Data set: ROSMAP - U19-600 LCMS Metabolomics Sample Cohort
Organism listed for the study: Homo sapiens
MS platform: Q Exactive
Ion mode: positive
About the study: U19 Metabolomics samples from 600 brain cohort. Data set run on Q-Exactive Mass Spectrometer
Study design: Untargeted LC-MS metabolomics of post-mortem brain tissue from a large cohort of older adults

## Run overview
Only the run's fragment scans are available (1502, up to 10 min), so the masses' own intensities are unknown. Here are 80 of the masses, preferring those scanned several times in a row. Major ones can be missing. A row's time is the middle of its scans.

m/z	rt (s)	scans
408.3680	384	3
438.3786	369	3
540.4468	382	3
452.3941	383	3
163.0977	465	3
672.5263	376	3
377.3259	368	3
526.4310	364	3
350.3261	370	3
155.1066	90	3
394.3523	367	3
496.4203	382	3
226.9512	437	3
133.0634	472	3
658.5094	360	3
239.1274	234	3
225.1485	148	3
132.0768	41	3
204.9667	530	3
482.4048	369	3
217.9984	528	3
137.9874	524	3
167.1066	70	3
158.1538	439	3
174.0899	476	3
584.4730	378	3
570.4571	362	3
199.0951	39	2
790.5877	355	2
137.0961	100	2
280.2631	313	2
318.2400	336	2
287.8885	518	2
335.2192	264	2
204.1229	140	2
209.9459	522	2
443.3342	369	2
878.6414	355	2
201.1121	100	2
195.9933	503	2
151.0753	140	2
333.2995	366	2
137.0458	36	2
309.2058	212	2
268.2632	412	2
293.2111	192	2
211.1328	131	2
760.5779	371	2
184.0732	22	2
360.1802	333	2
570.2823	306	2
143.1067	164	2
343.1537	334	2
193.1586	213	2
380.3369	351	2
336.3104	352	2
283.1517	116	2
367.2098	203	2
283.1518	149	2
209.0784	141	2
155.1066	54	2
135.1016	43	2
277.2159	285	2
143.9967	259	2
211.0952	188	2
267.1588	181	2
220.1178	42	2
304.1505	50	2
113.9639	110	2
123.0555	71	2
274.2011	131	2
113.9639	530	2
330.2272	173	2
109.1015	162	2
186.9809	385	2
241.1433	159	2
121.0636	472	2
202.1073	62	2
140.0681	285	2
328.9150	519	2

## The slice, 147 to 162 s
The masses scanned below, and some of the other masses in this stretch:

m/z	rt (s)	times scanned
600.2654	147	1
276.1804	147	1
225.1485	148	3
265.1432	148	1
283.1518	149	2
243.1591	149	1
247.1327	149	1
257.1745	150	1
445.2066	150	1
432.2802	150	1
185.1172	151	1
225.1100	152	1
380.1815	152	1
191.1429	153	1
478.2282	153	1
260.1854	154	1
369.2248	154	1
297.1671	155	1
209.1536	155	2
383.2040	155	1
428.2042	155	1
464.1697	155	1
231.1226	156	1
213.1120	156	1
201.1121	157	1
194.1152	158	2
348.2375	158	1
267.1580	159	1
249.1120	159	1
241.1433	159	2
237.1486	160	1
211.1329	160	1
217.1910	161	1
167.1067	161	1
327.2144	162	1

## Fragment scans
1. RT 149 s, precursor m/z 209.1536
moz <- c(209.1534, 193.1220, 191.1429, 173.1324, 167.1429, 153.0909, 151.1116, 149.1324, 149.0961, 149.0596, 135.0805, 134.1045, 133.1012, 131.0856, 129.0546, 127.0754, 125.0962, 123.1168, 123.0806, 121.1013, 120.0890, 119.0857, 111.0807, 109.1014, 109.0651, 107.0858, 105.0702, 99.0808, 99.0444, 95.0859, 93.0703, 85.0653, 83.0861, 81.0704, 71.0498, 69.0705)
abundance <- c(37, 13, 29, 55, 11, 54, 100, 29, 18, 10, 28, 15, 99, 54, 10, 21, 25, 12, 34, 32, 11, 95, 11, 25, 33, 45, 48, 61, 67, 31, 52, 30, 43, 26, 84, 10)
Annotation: Ion formula C13H21O2+; adduct and structure open.
Fragment ions:
- 69.0705: C5H9+
- 71.0498: C4H7O+
- 81.0704: C6H9+
- 83.0861: C6H11+
- 85.0653: C5H9O+
- 93.0703: C7H9+
- 95.0859: C7H11+
- 99.0444: C5H7O2+
- 99.0808: C6H11O+
- 105.0702: C8H9+
- 107.0858: C8H11+
- 109.0651: C7H9O+
- 109.1014: C8H13+
- 111.0807: C7H11O+
- 119.0857: C9H11+
- 121.1013: C9H13+
- 123.0806: C8H11O+
- 123.1168: C9H15+
- 125.0962: C8H13O+
- 127.0754: C7H11O2+
- 131.0856: C10H11+
- 133.1012: C10H13+
- 135.0805: C9H11O+
- 149.0961: C10H13O+
- 149.1324: C11H17+
- 151.1116: C10H15O+
- 153.0909: C9H13O2+
- 167.1429: C11H19O+
- 173.1324: C13H17+
- 191.1429: C13H19O+
- 193.1220: C12H17O2+
- 209.1534: C13H21O2+ (precursor)

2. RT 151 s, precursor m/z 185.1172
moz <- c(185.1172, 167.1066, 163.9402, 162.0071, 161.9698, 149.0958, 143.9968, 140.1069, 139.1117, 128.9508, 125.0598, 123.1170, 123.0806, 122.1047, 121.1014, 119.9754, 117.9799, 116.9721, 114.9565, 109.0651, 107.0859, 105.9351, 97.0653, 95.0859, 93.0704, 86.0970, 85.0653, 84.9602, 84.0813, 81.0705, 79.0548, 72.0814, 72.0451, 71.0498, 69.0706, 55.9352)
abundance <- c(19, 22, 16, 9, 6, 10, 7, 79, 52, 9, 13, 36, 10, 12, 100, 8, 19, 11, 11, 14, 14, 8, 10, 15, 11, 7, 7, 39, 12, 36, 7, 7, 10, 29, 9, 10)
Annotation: Neutral losses: H2O to 167.1066, CH2O2 to 139.1117, CH2O2 + H2O to 121.1014. Small ions: 140.1069 C8H14NO+, 139.1117 C9H15O+, 125.0598 C7H9O2+, 123.1170 C9H15+, 123.0806 C8H11O+, 121.1014 C9H13+, 109.0651 C7H9O+, 107.0859 C8H11+, 97.0653 C6H9O+, 95.0859 C7H11+, 93.0704 C7H9+, 85.0653 C5H9O+, 81.0705 C6H9+, 79.0548 C6H7+.

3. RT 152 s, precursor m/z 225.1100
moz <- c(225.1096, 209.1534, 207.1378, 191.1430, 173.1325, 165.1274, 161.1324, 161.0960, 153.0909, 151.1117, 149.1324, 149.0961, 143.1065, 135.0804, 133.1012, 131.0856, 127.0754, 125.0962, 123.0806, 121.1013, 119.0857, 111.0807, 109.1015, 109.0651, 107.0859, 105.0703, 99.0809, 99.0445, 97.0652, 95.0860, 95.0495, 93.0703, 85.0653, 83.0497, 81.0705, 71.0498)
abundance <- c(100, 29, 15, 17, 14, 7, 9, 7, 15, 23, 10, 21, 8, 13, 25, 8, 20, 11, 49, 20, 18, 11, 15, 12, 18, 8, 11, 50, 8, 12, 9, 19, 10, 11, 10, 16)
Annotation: Ion formula probably C10H18NaO4+. The call may need more than this one scan.
Fragment ions:
- 71.0498: C4H7O+
- 81.0705: C6H9+
- 83.0497: C5H7O+
- 85.0653: C5H9O+
- 93.0703: C7H9+
- 95.0495: C6H7O+
- 95.0860: C7H11+
- 97.0652: C6H9O+
- 99.0445: C5H7O2+
- 99.0809: C6H11O+
- 105.0703: C8H9+
- 107.0859: C8H11+
- 109.0651: C7H9O+
- 109.1015: C8H13+
- 111.0807: C7H11O+
- 119.0857: C9H11+
- 121.1013: C9H13+
- 123.0806: C8H11O+
- 125.0962: C8H13O+
- 127.0754: C7H11O2+
- 131.0856: C10H11+
- 133.1012: C10H13+
- 135.0804: C9H11O+
- 143.1065: C8H15O2+
- 149.0961: C10H13O+
- 151.1117: C10H15O+
- 153.0909: C9H13O2+
- 225.1096: C10H18NaO4+ (precursor)

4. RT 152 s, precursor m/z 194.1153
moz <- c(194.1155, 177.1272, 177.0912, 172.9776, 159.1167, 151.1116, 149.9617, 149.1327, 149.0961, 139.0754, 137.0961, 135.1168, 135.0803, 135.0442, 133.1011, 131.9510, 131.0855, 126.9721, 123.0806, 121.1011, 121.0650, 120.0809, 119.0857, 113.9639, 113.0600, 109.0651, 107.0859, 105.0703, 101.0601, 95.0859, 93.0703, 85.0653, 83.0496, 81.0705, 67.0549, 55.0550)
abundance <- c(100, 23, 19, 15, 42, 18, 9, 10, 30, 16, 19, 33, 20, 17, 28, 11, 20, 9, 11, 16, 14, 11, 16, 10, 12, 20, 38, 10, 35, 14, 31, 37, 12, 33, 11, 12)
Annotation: Small ions: 120.0809 C8H10N+, 113.0600 C6H9O2+, 101.0601 C5H9O2+, 95.0859 C7H11+, 85.0653 C5H9O+, 83.0496 C5H7O+, 81.0705 C6H9+.

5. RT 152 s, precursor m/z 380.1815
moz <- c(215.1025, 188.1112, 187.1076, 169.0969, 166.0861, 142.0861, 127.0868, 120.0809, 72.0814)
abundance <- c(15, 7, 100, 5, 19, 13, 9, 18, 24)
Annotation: [M+H]+ of C18H25N3O6; a weak lead is Asp-Val-Phe, CC(C)C(NC(=O)C(N)CC(=O)O)C(=O)NC(Cc1ccccc1)C(=O)O or something close to it.
Fragment ions:
- 72.0814: C4H10N+
- 120.0809: C8H10N+
- 127.0868: C6H11N2O+
- 142.0861: C7H12NO2+
- 166.0861: C9H12NO2+
- 169.0969: C8H13N2O2+
- 187.1076: C8H15N2O3+
- 215.1025: C9H15N2O4+

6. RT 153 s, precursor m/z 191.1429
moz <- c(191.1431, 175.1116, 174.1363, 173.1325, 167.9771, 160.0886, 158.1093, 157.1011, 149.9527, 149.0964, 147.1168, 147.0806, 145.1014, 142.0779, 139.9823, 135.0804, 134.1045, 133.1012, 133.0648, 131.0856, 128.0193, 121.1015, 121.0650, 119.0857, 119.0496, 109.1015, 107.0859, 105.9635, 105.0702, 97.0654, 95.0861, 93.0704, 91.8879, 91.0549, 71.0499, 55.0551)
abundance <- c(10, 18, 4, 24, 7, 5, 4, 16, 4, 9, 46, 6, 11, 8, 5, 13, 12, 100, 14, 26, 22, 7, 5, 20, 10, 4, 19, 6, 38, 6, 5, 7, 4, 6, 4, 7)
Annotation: Ion formula C13H19O+; adduct and structure open.
Fragment ions:
- 55.0551: C4H7+
- 71.0499: C4H7O+
- 91.0549: C7H7+
- 93.0704: C7H9+
- 95.0861: C7H11+
- 97.0654: C6H9O+
- 105.0702: C8H9+
- 107.0859: C8H11+
- 119.0496: C8H7O+
- 119.0857: C9H11+
- 121.0650: C8H9O+
- 121.1015: C9H13+
- 131.0856: C10H11+
- 133.0648: C9H9O+
- 133.1012: C10H13+
- 135.0804: C9H11O+
- 145.1014: C11H13+
- 147.0806: C10H11O+
- 147.1168: C11H15+
- 149.0964: C10H13O+
- 157.1011: C12H13+
- 173.1325: C13H17+
- 175.1116: C12H15O+
- 191.1431: C13H19O+ (precursor)

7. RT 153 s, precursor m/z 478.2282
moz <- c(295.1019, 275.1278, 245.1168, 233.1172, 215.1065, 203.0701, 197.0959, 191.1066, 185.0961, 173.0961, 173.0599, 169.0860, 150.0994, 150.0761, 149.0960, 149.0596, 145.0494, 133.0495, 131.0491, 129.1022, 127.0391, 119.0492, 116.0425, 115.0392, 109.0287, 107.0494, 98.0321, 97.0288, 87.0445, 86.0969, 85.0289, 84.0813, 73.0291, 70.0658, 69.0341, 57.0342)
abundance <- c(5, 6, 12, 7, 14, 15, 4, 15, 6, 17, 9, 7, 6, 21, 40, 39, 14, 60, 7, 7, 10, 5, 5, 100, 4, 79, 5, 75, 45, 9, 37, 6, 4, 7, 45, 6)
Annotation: Ion formula C21H36NO11+; adduct and structure open. Class: Fatty Acyls.
Fragment ions:
- 57.0342: C3H5O+
- 69.0341: C4H5O+
- 73.0291: C3H5O2+
- 85.0289: C4H5O2+
- 87.0445: C4H7O2+
- 97.0288: C5H5O2+
- 107.0494: C7H7O+
- 109.0287: C6H5O2+
- 115.0392: C5H7O3+
- 119.0492: C8H7O+
- 127.0391: C6H7O3+
- 131.0491: C9H7O+
- 133.0495: C5H9O4+
- 145.0494: C6H9O4+
- 149.0596: C9H9O2+
- 149.0960: C10H13O+
- 150.0761: C5H12NO4+
- 169.0860: C9H13O3+
- 173.0599: C11H9O2+
- 173.0961: C12H13O+
- 185.0961: C13H13O+
- 191.1066: C12H15O2+
- 197.0959: C14H13O+
- 203.0701: C12H11O3+
- 215.1065: C14H15O2+
- 233.1172: C14H17O3+
- 245.1168: C15H17O3+
- 295.1019: C11H19O9+

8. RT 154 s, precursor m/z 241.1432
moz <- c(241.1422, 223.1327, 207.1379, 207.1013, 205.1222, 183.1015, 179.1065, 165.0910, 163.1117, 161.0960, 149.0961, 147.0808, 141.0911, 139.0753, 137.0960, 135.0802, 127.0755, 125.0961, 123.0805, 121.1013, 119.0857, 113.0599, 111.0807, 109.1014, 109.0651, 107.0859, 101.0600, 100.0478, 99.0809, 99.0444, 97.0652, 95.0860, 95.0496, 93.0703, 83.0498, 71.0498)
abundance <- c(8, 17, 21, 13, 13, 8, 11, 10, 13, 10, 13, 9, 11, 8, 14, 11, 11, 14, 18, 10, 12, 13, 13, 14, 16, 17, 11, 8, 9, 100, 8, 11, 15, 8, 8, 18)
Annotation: Ion C13H21O4+, likely [M+H]+ of C13H20O4; structure open.
Fragment ions:
- 71.0498: C4H7O+
- 83.0498: C5H7O+
- 93.0703: C7H9+
- 95.0496: C6H7O+
- 95.0860: C7H11+
- 97.0652: C6H9O+
- 99.0444: C5H7O2+
- 99.0809: C6H11O+
- 101.0600: C5H9O2+
- 107.0859: C8H11+
- 109.0651: C7H9O+
- 109.1014: C8H13+
- 111.0807: C7H11O+
- 113.0599: C6H9O2+
- 119.0857: C9H11+
- 121.1013: C9H13+
- 123.0805: C8H11O+
- 125.0961: C8H13O+
- 127.0755: C7H11O2+
- 135.0802: C9H11O+
- 137.0960: C9H13O+
- 139.0753: C8H11O2+
- 141.0911: C8H13O2+
- 147.0808: C10H11O+
- 149.0961: C10H13O+
- 161.0960: C11H13O+
- 163.1117: C11H15O+
- 165.0910: C10H13O2+
- 179.1065: C11H15O2+
- 183.1015: C10H15O3+
- 205.1222: C13H17O2+
- 207.1013: C12H15O3+
- 223.1327: C13H19O3+
- 241.1422: C13H21O4+ (precursor)

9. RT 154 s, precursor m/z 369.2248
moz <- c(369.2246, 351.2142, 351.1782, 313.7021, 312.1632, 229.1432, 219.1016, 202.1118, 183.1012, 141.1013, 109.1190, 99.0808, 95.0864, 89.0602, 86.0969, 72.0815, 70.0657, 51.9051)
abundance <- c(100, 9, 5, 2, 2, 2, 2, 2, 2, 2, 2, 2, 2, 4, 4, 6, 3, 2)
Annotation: Neutral losses: H2O to 351.2142. Small ions: 99.0808 C6H11O+, 89.0602 C4H9O2+, 86.0969 C5H12N+, 70.0657 C4H8N+.

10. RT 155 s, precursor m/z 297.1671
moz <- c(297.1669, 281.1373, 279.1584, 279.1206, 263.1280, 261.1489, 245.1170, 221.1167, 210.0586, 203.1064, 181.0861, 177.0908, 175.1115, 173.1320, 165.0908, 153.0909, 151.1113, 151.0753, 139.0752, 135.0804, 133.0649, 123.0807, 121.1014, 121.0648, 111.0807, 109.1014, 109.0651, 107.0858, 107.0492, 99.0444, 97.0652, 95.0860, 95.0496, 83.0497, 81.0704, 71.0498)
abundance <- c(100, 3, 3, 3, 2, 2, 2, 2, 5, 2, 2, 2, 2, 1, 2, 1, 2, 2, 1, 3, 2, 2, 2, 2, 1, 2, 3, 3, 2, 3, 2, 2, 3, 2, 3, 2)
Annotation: Ion formula probably C14H26NaO5+. The call may need more than this one scan.
Fragment ions:
- 71.0498: C4H7O+
- 81.0704: C6H9+
- 83.0497: C5H7O+
- 95.0496: C6H7O+
- 95.0860: C7H11+
- 97.0652: C6H9O+
- 99.0444: C5H7O2+
- 107.0492: C7H7O+
- 107.0858: C8H11+
- 109.0651: C7H9O+
- 109.1014: C8H13+
- 111.0807: C7H11O+
- 121.0648: C8H9O+
- 121.1014: C9H13+
- 123.0807: C8H11O+
- 133.0649: C9H9O+
- 135.0804: C9H11O+
- 139.0752: C8H11O2+
- 151.0753: C9H11O2+
- 151.1113: C10H15O+
- 153.0909: C9H13O2+
- 173.1320: C13H17+
- 175.1115: C12H15O+
- 177.0908: C11H13O2+
- 281.1373: C13H22NaO5+
- 297.1669: C14H26NaO5+ (precursor)

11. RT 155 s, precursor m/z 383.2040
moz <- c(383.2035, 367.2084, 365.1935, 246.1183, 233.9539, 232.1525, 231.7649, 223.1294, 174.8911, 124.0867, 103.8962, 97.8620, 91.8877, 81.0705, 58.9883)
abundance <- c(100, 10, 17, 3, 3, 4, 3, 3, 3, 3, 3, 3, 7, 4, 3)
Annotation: Neutral losses: H2O to 365.1935. Small ions: 81.0705 C6H9+.

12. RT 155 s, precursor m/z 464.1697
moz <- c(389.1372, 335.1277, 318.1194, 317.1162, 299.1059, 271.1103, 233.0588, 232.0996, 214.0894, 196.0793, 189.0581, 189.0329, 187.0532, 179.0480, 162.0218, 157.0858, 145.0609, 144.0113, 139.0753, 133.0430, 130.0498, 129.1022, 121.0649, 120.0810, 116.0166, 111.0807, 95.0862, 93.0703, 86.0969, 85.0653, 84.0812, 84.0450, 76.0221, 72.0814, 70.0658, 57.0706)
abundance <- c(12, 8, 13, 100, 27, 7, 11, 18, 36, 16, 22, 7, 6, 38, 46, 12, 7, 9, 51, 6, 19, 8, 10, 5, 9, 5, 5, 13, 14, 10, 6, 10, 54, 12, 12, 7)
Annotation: Ion C18H30N3O9S+, likely [M+H]+ of C18H29N3O9S; structure open. Class: Carboxylic acids and derivatives.
Fragment ions:
- 57.0706: C4H9+
- 70.0658: C4H8N+
- 72.0814: C4H10N+
- 76.0221: C2H6NS+
- 84.0450: C4H6NO+
- 84.0812: C5H10N+
- 85.0653: C5H9O+
- 86.0969: C5H12N+
- 93.0703: C7H9+
- 95.0862: C7H11+
- 111.0807: C7H11O+
- 116.0166: C4H6NOS+
- 120.0810: C8H10N+
- 121.0649: C8H9O+
- 129.1022: C6H13N2O+
- 130.0498: C5H8NO3+
- 133.0430: C4H9N2OS+
- 139.0753: C8H11O2+
- 144.0113: C5H6NO2S+
- 145.0609: C5H9N2O3+
- 157.0858: C8H13O3+
- 162.0218: C5H8NO3S+
- 187.0532: C7H11N2O2S+
- 189.0581: C8H13O3S+
- 196.0793: C10H14NOS+
- 214.0894: C10H16NO2S+
- 232.0996: C16H12N2+•
- 299.1059: C13H19N2O4S+
- 317.1162: C13H21N2O5S+
- 335.1277: C13H23N2O6S+

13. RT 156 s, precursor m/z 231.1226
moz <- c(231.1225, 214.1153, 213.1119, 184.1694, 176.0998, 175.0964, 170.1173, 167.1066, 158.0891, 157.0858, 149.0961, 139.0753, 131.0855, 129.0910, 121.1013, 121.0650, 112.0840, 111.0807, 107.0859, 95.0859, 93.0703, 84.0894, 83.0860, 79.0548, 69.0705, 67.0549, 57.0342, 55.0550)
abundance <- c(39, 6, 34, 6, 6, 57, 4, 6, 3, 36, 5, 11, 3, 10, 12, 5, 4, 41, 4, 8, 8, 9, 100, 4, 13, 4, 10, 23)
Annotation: Ion C11H19O5+, likely [M+H]+ of C11H18O5; structure open.
Possible structures for C11H18O5 [M+H]+ (probability):
- 8-(oxiran-2-ylmethoxy)-8-oxooctanoic acid, O=C(O)CCCCCCC(=O)OCC1CO1 (0.28)
- other (0.72)
Fragment ions:
- 55.0550: C4H7+
- 57.0342: C3H5O+
- 69.0705: C5H9+
- 83.0860: C6H11+
- 93.0703: C7H9+
- 95.0859: C7H11+
- 111.0807: C7H11O+
- 121.0650: C8H9O+
- 121.1013: C9H13+
- 129.0910: C7H13O2+
- 139.0753: C8H11O2+
- 149.0961: C10H13O+
- 157.0858: C8H13O3+
- 167.1066: C10H15O2+
- 175.0964: C8H15O4+
- 213.1119: C11H17O4+
- 231.1225: C11H19O5+ (precursor)

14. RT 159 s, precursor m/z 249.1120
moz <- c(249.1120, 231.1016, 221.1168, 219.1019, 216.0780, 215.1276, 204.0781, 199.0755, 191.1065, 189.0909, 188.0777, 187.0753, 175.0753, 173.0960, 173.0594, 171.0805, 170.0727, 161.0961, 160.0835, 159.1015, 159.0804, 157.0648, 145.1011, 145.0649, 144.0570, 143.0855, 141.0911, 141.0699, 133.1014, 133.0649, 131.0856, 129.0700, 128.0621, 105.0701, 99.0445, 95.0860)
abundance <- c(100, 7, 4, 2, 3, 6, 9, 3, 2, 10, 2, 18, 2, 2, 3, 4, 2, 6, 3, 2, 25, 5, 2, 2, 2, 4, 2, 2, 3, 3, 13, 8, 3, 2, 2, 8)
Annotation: Ion formula C14H17O4+; adduct and structure open.
Fragment ions:
- 95.0860: C7H11+
- 99.0445: C5H7O2+
- 105.0701: C8H9+
- 128.0621: C10H8+•
- 129.0700: C10H9+
- 131.0856: C10H11+
- 133.0649: C9H9O+
- 133.1014: C10H13+
- 141.0699: C11H9+
- 141.0911: C8H13O2+
- 143.0855: C11H11+
- 145.0649: C10H9O+
- 145.1011: C11H13+
- 157.0648: C11H9O+
- 159.0804: C11H11O+
- 161.0961: C11H13O+
- 171.0805: C12H11O+
- 173.0594: C11H9O2+
- 173.0960: C12H13O+
- 175.0753: C11H11O2+
- 187.0753: C12H11O2+
- 189.0909: C12H13O2+
- 191.1065: C12H15O2+
- 199.0755: C13H11O2+
- 204.0781: C12H12O3+•
- 216.0780: C13H12O3+•
- 219.1019: C13H15O3+
- 221.1168: C13H17O3+
- 231.1016: C14H15O3+
- 249.1120: C14H17O4+ (precursor)

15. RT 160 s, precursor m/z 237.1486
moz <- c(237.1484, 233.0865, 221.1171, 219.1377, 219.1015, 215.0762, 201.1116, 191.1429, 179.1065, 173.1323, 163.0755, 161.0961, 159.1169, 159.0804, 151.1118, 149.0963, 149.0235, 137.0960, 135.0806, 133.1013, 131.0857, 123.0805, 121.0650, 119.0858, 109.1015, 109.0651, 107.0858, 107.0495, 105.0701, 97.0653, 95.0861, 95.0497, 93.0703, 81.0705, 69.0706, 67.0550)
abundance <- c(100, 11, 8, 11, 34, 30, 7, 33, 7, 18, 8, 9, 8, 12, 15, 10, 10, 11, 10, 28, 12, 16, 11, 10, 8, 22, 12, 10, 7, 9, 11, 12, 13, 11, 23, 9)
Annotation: Ion C14H21O3+, likely [M+H]+ of C14H20O3; structure open.
Fragment ions:
- 67.0550: C5H7+
- 69.0706: C5H9+
- 81.0705: C6H9+
- 93.0703: C7H9+
- 95.0497: C6H7O+
- 95.0861: C7H11+
- 97.0653: C6H9O+
- 105.0701: C8H9+
- 107.0495: C7H7O+
- 107.0858: C8H11+
- 109.0651: C7H9O+
- 109.1015: C8H13+
- 119.0858: C9H11+
- 121.0650: C8H9O+
- 123.0805: C8H11O+
- 131.0857: C10H11+
- 133.1013: C10H13+
- 135.0806: C9H11O+
- 137.0960: C9H13O+
- 149.0963: C10H13O+
- 151.1118: C10H15O+
- 159.0804: C11H11O+
- 159.1169: C12H15+
- 161.0961: C11H13O+
- 163.0755: C10H11O2+
- 173.1323: C13H17+
- 179.1065: C11H15O2+
- 191.1429: C13H19O+
- 219.1377: C14H19O2+
- 221.1171: C13H17O3+
- 237.1484: C14H21O3+ (precursor)

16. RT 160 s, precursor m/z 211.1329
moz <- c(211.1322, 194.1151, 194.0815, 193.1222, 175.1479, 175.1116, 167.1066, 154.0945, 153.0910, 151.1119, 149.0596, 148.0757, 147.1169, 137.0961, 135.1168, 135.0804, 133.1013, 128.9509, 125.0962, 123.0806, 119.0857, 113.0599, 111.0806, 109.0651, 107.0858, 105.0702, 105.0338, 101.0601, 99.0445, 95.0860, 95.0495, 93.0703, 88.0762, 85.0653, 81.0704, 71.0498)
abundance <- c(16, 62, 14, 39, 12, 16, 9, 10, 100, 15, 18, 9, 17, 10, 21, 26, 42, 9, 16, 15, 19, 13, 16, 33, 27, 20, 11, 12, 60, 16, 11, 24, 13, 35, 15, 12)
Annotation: Ion C12H19O3+, likely [M+H]+ of C12H18O3; structure open.
Fragment ions:
- 71.0498: C4H7O+
- 81.0704: C6H9+
- 85.0653: C5H9O+
- 93.0703: C7H9+
- 95.0495: C6H7O+
- 95.0860: C7H11+
- 99.0445: C5H7O2+
- 101.0601: C5H9O2+
- 105.0338: C7H5O+
- 105.0702: C8H9+
- 107.0858: C8H11+
- 109.0651: C7H9O+
- 111.0806: C7H11O+
- 113.0599: C6H9O2+
- 119.0857: C9H11+
- 123.0806: C8H11O+
- 125.0962: C8H13O+
- 133.1013: C10H13+
- 135.0804: C9H11O+
- 135.1168: C10H15+
- 137.0961: C9H13O+
- 147.1169: C11H15+
- 149.0596: C9H9O2+
- 151.1119: C10H15O+
- 153.0910: C9H13O2+
- 167.1066: C10H15O2+
- 175.1116: C12H15O+
- 193.1222: C12H17O2+
- 211.1322: C12H19O3+ (precursor)

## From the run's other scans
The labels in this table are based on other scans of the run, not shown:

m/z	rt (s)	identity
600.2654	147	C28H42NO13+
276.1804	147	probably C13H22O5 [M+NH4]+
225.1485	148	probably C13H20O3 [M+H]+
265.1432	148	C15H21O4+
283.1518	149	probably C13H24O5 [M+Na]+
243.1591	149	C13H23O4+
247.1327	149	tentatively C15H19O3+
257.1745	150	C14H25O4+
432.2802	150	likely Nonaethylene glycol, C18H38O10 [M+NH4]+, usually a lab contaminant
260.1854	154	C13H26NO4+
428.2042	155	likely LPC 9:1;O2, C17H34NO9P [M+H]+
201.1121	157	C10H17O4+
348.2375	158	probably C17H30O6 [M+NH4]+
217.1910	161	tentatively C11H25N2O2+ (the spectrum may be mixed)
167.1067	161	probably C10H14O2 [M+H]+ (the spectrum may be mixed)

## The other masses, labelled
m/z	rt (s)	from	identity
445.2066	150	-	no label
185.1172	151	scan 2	no label
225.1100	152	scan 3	tentatively C10H18NaO4+
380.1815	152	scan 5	tentatively Asp-Val-Phe or an isomer, C18H25N3O6 [M+H]+
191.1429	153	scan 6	C13H19O+
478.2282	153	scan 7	C21H36NO11+
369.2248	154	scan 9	no label
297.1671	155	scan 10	tentatively C14H26NaO5+
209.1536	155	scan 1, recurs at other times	C13H21O2+ (perhaps background, or a peak's tail)
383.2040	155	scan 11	no label
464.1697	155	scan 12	probably C18H29N3O9S [M+H]+
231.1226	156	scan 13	probably C11H18O5 [M+H]+
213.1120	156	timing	probably [M+H-H2O]+ of the molecule that gives 231.1226 (C11H18O5)
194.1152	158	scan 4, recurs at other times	no label (perhaps background, or a peak's tail)
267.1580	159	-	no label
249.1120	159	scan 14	C14H17O4+
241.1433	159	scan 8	probably C13H20O4 [M+H]+
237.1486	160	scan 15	probably C14H20O3 [M+H]+
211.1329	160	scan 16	probably C12H18O3 [M+H]+
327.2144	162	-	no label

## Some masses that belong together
- At 156 s, 2 masses probably come from one molecule, C11H18O5: 231.1226 [M+H]+ and 213.1120 [M+H-H2O]+.